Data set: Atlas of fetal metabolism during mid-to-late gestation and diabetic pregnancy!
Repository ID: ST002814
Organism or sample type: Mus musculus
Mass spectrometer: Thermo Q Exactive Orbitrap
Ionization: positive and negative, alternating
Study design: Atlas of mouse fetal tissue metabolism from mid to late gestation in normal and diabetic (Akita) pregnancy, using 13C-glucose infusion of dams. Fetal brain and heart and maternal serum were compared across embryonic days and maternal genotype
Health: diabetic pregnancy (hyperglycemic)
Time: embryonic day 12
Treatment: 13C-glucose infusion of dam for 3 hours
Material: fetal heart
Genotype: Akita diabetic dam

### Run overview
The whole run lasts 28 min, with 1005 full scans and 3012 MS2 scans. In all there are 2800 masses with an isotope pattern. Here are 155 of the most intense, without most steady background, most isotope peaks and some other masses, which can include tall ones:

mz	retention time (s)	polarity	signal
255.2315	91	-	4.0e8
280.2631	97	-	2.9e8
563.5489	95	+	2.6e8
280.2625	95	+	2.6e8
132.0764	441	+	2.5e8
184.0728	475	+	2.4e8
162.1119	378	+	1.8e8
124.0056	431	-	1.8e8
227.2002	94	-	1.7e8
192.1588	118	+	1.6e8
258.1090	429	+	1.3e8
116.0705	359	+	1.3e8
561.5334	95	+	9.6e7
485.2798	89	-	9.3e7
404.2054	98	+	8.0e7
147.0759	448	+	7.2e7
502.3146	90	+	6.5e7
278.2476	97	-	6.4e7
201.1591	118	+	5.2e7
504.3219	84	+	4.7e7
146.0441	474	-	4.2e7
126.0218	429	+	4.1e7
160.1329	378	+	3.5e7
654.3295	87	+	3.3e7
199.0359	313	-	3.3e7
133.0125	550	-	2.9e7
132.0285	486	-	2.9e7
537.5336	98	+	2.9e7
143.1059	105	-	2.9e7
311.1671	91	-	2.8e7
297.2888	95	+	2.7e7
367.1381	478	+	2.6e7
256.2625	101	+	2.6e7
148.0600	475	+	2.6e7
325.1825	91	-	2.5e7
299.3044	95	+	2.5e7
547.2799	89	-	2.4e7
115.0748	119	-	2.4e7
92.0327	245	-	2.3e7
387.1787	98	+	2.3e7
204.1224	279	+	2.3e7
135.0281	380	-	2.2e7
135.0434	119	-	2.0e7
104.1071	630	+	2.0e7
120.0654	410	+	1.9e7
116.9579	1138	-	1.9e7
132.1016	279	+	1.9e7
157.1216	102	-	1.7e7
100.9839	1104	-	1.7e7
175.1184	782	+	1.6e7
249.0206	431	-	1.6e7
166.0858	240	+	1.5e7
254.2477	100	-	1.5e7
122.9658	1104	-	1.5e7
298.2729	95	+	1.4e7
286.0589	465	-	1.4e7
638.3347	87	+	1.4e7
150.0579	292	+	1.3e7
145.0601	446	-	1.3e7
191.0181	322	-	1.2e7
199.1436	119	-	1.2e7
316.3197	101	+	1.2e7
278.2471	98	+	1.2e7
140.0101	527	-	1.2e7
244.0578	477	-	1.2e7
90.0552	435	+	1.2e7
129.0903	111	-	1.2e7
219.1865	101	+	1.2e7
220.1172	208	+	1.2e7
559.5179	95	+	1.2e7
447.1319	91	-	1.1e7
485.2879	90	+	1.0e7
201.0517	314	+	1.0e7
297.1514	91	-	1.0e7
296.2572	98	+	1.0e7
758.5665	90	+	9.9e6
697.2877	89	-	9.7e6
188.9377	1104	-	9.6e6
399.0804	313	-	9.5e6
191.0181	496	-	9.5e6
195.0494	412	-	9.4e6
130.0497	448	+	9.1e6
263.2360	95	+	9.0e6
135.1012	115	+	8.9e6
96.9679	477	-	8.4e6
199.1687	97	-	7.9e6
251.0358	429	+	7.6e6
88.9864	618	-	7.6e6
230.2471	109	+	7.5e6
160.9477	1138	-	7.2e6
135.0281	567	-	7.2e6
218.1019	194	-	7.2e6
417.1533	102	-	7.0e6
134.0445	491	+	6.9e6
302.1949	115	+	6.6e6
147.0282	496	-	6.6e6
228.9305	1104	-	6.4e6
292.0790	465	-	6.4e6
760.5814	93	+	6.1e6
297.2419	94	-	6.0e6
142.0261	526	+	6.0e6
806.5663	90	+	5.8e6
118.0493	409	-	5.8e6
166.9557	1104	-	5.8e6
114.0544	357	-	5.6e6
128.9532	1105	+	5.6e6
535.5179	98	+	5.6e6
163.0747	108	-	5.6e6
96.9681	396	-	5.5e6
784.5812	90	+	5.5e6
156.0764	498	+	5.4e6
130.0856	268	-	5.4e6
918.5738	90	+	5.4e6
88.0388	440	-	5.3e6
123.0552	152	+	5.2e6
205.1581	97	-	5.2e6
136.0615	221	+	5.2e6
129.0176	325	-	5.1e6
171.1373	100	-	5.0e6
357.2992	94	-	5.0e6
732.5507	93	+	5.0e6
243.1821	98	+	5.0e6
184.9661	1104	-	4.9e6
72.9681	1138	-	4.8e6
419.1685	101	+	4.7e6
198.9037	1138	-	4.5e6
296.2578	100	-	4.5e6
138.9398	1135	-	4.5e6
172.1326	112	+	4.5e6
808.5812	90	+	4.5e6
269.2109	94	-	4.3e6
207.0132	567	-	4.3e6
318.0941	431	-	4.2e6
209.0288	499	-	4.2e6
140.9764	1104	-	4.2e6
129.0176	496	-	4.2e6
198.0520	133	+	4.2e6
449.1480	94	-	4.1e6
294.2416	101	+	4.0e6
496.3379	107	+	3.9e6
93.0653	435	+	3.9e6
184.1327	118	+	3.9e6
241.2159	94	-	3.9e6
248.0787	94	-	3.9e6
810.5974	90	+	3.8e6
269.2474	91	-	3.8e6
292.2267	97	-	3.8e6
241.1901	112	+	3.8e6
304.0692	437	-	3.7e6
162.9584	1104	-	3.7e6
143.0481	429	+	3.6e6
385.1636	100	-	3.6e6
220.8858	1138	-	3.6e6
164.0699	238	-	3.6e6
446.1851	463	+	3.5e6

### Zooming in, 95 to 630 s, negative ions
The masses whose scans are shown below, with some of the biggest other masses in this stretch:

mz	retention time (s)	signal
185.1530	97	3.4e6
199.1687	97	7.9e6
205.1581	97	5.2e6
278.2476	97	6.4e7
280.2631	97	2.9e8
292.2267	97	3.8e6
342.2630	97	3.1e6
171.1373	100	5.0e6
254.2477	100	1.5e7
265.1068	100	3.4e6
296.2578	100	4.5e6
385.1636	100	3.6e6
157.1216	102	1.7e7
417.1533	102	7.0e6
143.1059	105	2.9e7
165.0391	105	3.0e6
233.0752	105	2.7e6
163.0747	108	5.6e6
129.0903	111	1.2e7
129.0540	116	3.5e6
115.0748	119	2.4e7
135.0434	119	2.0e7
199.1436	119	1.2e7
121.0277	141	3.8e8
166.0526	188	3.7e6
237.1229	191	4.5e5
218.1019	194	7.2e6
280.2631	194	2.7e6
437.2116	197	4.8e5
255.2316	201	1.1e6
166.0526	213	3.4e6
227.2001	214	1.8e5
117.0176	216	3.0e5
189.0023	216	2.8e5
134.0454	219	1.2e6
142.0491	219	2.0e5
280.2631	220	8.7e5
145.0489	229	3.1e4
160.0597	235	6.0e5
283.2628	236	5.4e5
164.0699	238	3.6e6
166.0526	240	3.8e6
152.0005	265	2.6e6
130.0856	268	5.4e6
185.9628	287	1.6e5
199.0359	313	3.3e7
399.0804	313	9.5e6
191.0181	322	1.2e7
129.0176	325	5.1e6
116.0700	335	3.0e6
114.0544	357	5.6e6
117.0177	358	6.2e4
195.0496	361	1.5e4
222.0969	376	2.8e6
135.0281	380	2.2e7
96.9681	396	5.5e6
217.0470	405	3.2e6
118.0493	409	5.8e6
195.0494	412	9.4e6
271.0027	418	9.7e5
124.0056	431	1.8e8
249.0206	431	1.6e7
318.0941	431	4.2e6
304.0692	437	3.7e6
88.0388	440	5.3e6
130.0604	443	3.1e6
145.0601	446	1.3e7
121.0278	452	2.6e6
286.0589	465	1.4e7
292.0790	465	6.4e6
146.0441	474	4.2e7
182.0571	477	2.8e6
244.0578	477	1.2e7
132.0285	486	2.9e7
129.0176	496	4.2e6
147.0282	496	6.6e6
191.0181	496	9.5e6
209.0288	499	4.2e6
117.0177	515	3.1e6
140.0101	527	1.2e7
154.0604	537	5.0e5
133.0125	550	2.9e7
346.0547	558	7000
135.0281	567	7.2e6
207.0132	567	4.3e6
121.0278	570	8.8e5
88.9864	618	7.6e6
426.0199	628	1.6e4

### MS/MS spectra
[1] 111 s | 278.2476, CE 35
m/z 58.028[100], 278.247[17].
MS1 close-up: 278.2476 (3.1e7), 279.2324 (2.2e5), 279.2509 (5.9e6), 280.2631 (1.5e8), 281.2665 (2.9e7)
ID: Best ion formula, uncertain: C18H32NO-. Much of the strong signal is not assigned to this ion.

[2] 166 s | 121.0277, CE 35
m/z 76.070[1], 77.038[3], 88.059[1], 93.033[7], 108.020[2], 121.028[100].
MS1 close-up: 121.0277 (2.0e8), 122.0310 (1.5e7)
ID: Neutral losses: CO to 93.033, CO2 to 77.038. Low-mass fragments fit 108.020 C4H2N3O-.

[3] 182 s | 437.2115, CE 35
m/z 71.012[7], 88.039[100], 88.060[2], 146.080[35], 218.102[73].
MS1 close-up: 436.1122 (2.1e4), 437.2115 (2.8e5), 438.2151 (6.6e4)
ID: Best ion formula, uncertain: C18H33N2O10-. This ion alone may not settle the call.

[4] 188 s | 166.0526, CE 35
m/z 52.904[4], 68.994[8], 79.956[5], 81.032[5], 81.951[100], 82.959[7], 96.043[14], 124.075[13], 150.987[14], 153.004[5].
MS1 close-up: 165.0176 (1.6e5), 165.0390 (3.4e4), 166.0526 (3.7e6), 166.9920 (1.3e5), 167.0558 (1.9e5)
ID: Likely inorganic or metal-containing ion.

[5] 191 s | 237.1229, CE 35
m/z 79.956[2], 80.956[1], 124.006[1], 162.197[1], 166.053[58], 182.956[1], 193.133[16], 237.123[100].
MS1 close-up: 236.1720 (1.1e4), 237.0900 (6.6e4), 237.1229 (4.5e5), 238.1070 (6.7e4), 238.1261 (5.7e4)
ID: Best ion formula, uncertain: C12H17N2O3-. A better scan would help confirm this.

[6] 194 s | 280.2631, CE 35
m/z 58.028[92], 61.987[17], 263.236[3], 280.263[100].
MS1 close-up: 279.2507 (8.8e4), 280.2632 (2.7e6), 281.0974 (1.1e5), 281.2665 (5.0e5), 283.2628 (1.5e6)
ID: Composition C18H34NO-; not identified further. Much of the strong signal is not assigned to this ion.

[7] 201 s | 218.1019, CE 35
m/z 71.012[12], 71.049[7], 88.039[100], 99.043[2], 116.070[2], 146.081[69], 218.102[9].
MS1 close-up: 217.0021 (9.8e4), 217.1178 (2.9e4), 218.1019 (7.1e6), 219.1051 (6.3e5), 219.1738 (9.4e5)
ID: pantothenic acid, CC(C)(CO)C(O)C(=O)NCCC(=O)O; C9H17NO5, [M-H]-. No standard was run.

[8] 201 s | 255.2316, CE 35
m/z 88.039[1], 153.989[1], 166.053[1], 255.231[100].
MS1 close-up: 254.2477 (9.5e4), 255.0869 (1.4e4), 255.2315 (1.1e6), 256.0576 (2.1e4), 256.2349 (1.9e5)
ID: Best ion formula, uncertain: C16H31O2-. A better scan would help confirm this.

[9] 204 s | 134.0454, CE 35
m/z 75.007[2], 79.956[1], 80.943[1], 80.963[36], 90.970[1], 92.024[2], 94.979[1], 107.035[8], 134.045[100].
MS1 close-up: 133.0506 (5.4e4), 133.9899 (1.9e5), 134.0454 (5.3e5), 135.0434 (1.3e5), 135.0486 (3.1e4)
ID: Neutral losses: HCN to 107.035. Low-mass fragments fit 107.035 C3H7O4-.

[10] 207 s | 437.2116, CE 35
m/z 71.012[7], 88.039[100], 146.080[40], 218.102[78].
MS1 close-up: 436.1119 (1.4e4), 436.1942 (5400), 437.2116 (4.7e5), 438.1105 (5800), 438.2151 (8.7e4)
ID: Appears at about the same time as scan 7, and together they fit one molecule, C9H17NO5, as [M-H]- there and [2M-H]- here. The ion is then C18H33N2O10-.

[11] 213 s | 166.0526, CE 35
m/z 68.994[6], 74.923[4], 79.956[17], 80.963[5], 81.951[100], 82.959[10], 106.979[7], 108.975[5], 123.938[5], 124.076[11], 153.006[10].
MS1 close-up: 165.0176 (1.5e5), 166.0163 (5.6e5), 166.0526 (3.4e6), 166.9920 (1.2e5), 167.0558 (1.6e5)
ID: Likely inorganic or metal-containing ion.

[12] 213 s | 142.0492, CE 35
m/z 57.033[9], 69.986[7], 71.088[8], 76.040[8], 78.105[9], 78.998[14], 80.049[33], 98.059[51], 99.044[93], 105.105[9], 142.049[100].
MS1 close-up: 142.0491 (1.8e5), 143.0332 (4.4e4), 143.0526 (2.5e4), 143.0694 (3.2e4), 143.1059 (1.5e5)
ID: Neutral losses: HNCO to 99.044, CO2 to 98.059. Low-mass fragments fit 76.040 C2H6NO2-.

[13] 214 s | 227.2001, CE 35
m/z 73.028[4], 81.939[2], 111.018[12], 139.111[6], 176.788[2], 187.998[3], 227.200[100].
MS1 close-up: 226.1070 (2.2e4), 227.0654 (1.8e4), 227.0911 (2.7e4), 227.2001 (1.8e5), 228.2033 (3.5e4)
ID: Best ion formula, uncertain: C14H27O2-. A better scan would help confirm this.

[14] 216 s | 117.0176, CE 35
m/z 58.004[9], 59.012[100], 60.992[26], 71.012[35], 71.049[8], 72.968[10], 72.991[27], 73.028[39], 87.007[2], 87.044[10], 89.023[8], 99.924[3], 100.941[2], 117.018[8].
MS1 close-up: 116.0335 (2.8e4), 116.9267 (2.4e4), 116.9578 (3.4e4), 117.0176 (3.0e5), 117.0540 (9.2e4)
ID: Neutral losses: CO2 to 73.028, CH2O2 to 71.012.

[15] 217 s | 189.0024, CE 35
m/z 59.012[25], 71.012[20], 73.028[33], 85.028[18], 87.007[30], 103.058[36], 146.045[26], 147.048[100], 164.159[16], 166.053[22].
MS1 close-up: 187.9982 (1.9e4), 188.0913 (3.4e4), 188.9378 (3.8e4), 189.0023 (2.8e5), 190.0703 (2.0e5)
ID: Best ion formula, uncertain: C6H5O7-. A better scan would help confirm this. Much of the strong signal is not assigned to this ion.

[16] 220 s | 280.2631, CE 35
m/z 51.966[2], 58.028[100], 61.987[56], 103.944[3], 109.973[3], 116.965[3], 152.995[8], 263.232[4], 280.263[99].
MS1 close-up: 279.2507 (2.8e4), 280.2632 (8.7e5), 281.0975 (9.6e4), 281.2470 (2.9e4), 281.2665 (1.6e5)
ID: Best ion formula, uncertain: C18H34NO-. Much of the strong signal is not assigned to this ion.

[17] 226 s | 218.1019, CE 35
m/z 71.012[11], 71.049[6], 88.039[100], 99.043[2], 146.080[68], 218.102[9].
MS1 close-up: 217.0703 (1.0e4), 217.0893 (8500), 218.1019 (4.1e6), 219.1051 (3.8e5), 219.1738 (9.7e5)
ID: pantothenic acid, CC(C)(CO)C(O)C(=O)NCCC(=O)O; C9H17NO5, [M-H]-. No standard was run.

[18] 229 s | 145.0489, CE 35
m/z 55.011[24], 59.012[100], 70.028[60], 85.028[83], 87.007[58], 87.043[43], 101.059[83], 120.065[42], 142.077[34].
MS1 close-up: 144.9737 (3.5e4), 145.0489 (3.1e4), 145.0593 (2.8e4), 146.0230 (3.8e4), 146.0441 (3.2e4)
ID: Neutral losses: CO2 to 101.059, C2H4O2 to 85.028. The spectrum may be mixed.

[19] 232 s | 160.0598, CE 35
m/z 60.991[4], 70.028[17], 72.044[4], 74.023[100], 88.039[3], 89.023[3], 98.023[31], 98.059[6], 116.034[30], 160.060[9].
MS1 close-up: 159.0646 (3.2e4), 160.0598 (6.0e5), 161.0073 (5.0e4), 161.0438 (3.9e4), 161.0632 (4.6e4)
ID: Likely N-acetyl-threonine, CC(=O)NC(C(=O)O)C(C)O (C6H11NO4, [M-H]-). Much of the strong signal is not assigned to this ion.

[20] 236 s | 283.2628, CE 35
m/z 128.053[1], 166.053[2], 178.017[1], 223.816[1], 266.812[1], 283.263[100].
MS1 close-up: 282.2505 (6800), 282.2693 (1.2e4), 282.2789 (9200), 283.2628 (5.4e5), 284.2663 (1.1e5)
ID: Best ion formula, uncertain: C18H35O2-.

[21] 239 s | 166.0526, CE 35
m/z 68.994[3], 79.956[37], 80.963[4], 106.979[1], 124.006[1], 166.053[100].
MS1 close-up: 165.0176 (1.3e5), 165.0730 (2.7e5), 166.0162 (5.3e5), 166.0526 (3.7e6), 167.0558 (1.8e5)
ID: Likely inorganic or metal-containing ion. A better scan would help confirm this.

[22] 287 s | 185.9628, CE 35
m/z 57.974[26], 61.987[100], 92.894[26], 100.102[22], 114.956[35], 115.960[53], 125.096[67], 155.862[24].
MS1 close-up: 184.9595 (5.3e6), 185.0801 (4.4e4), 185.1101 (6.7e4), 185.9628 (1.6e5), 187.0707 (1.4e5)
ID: Likely inorganic or metal-containing ion.

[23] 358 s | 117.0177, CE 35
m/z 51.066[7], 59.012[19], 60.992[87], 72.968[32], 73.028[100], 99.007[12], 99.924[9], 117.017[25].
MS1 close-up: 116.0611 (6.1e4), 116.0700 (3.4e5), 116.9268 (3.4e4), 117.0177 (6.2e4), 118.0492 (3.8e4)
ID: Neutral losses: CO2 to 73.028. The spectrum may be mixed.

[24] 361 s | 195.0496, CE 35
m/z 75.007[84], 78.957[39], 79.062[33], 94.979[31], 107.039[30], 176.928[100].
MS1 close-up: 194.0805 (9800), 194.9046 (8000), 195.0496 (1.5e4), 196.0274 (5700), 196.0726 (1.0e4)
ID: Composition C6H11O7-; not identified further. A better scan would help confirm this. Much of the strong signal is not assigned to this ion.

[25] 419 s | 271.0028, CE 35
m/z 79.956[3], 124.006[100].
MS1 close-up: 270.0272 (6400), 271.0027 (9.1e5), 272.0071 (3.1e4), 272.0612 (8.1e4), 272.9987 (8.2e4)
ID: Best ion formula, uncertain: C4H12N2NaO6S2-. This ion alone may not settle the call. Much of the strong signal is not assigned to this ion.

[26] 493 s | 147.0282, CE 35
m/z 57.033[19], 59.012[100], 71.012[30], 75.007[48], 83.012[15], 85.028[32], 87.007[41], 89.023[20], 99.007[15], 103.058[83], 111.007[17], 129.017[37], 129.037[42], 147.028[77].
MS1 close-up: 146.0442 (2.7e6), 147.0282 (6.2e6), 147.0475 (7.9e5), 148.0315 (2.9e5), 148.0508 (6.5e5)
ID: Neutral losses: H2O to 129.017, 2 H2O to 111.007, C2H4O2 to 87.007, CH2O2 + H2O to 83.012.

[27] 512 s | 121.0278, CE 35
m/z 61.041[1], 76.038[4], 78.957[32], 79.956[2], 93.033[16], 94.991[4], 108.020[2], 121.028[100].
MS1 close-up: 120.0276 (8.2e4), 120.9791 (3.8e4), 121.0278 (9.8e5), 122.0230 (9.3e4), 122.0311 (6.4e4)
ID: Neutral losses: CO to 93.033. Low-mass fragments fit 108.020 C4H2N3O-.

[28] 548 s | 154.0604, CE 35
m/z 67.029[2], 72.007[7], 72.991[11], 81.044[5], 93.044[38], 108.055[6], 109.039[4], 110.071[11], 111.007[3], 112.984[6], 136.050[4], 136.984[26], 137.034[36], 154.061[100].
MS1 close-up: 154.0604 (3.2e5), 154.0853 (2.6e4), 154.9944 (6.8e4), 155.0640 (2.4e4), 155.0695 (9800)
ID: Neutral losses: NH3 to 137.034, H2O to 136.050, CO2 to 110.071, CH2O2 to 108.055.

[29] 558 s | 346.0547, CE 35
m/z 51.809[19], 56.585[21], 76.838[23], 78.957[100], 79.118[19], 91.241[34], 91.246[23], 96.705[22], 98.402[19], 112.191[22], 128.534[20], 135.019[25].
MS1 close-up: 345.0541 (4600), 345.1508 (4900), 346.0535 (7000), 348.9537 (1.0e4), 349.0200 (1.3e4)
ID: Composition C10H13N5O7P-; not identified further. A better scan would help confirm this. Much of the strong signal is not assigned to this ion.

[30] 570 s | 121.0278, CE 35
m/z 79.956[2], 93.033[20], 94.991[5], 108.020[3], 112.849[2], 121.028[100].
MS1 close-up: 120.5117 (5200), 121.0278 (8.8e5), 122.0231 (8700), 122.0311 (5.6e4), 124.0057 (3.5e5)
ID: Neutral losses: CO to 93.033. Low-mass fragments fit 108.020 C4H2N3O-.

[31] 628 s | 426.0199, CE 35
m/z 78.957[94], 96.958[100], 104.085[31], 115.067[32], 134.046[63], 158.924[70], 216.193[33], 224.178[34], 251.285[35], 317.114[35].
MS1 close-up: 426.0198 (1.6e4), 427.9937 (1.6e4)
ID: Composition C10H14N5O10P2-; not identified further. Much of the strong signal is not assigned to this ion.

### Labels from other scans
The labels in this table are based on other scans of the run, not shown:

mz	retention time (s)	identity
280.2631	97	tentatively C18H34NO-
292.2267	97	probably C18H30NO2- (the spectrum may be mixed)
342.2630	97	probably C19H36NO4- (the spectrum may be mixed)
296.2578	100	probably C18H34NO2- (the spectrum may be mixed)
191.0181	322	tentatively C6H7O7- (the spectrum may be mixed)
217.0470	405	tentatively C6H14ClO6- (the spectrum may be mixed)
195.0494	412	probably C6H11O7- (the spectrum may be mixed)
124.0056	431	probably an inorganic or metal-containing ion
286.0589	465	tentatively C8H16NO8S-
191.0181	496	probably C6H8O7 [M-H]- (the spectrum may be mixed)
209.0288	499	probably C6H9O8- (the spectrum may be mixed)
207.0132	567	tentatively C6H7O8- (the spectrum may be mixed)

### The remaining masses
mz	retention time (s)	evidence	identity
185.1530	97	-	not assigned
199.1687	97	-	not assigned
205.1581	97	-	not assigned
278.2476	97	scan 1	tentatively C18H32NO- (the spectrum may be mixed)
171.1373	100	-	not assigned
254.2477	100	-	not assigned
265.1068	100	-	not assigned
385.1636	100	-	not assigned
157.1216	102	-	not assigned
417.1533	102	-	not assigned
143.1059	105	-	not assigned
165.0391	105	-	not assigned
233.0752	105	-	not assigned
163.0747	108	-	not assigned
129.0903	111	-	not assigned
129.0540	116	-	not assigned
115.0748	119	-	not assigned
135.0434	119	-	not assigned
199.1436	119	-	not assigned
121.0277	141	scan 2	not assigned
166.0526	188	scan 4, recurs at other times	probably an inorganic or metal-containing ion (perhaps background, or a peak's tail)
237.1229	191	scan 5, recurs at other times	tentatively C12H17N2O3- (perhaps background, or a peak's tail)
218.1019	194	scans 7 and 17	likely pantothenic acid, C9H17NO5 [M-H]-
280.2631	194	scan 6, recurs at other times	probably C18H34NO- (the spectrum may be mixed) (perhaps background, or a peak's tail)
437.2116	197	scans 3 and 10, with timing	probably [2M-H]- of the molecule that gives 218.1019 (likely pantothenic acid)
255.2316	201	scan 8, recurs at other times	tentatively C16H31O2- (perhaps background, or a peak's tail)
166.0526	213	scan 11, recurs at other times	probably an inorganic or metal-containing ion (perhaps background, or a peak's tail)
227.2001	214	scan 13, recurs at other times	tentatively C14H27O2- (perhaps background, or a peak's tail)
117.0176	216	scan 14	not assigned
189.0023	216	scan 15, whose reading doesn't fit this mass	not assigned
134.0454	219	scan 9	not assigned
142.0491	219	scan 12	not assigned
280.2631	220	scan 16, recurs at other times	tentatively C18H34NO- (the spectrum may be mixed) (perhaps background, or a peak's tail)
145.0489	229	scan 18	not assigned
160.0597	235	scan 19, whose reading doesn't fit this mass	not assigned
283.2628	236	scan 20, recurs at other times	tentatively C18H35O2- (perhaps background, or a peak's tail)
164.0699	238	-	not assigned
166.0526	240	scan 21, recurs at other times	probably an inorganic or metal-containing ion (perhaps background, or a peak's tail)
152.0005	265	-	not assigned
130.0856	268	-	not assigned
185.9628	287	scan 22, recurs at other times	probably an inorganic or metal-containing ion (perhaps background, or a peak's tail)
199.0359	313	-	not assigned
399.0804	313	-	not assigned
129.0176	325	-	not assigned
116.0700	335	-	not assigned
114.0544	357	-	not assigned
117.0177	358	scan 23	not assigned
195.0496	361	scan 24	probably C6H11O7- (the spectrum may be mixed)
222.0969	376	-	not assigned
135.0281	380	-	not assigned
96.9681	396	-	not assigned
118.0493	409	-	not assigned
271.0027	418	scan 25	tentatively C4H12N2NaO6S2- (the spectrum may be mixed)
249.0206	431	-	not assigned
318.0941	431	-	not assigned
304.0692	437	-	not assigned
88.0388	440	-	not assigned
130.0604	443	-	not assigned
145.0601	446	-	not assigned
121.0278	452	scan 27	not assigned
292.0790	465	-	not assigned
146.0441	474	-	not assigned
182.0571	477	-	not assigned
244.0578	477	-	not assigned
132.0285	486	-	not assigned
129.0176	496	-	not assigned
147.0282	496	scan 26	not assigned
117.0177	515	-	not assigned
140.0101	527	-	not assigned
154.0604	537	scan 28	not assigned
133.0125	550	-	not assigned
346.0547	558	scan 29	probably C10H13N5O7P- (the spectrum may be mixed)
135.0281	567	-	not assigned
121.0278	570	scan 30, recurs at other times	not assigned (perhaps background, or a peak's tail)
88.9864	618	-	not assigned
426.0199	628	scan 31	probably C10H14N5O10P2- (the spectrum may be mixed)

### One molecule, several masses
- At 194 s, 2 masses probably come from one molecule, likely pantothenic acid (C9H17NO5): 218.1019 [M-H]- and 437.2116 [2M-H]-.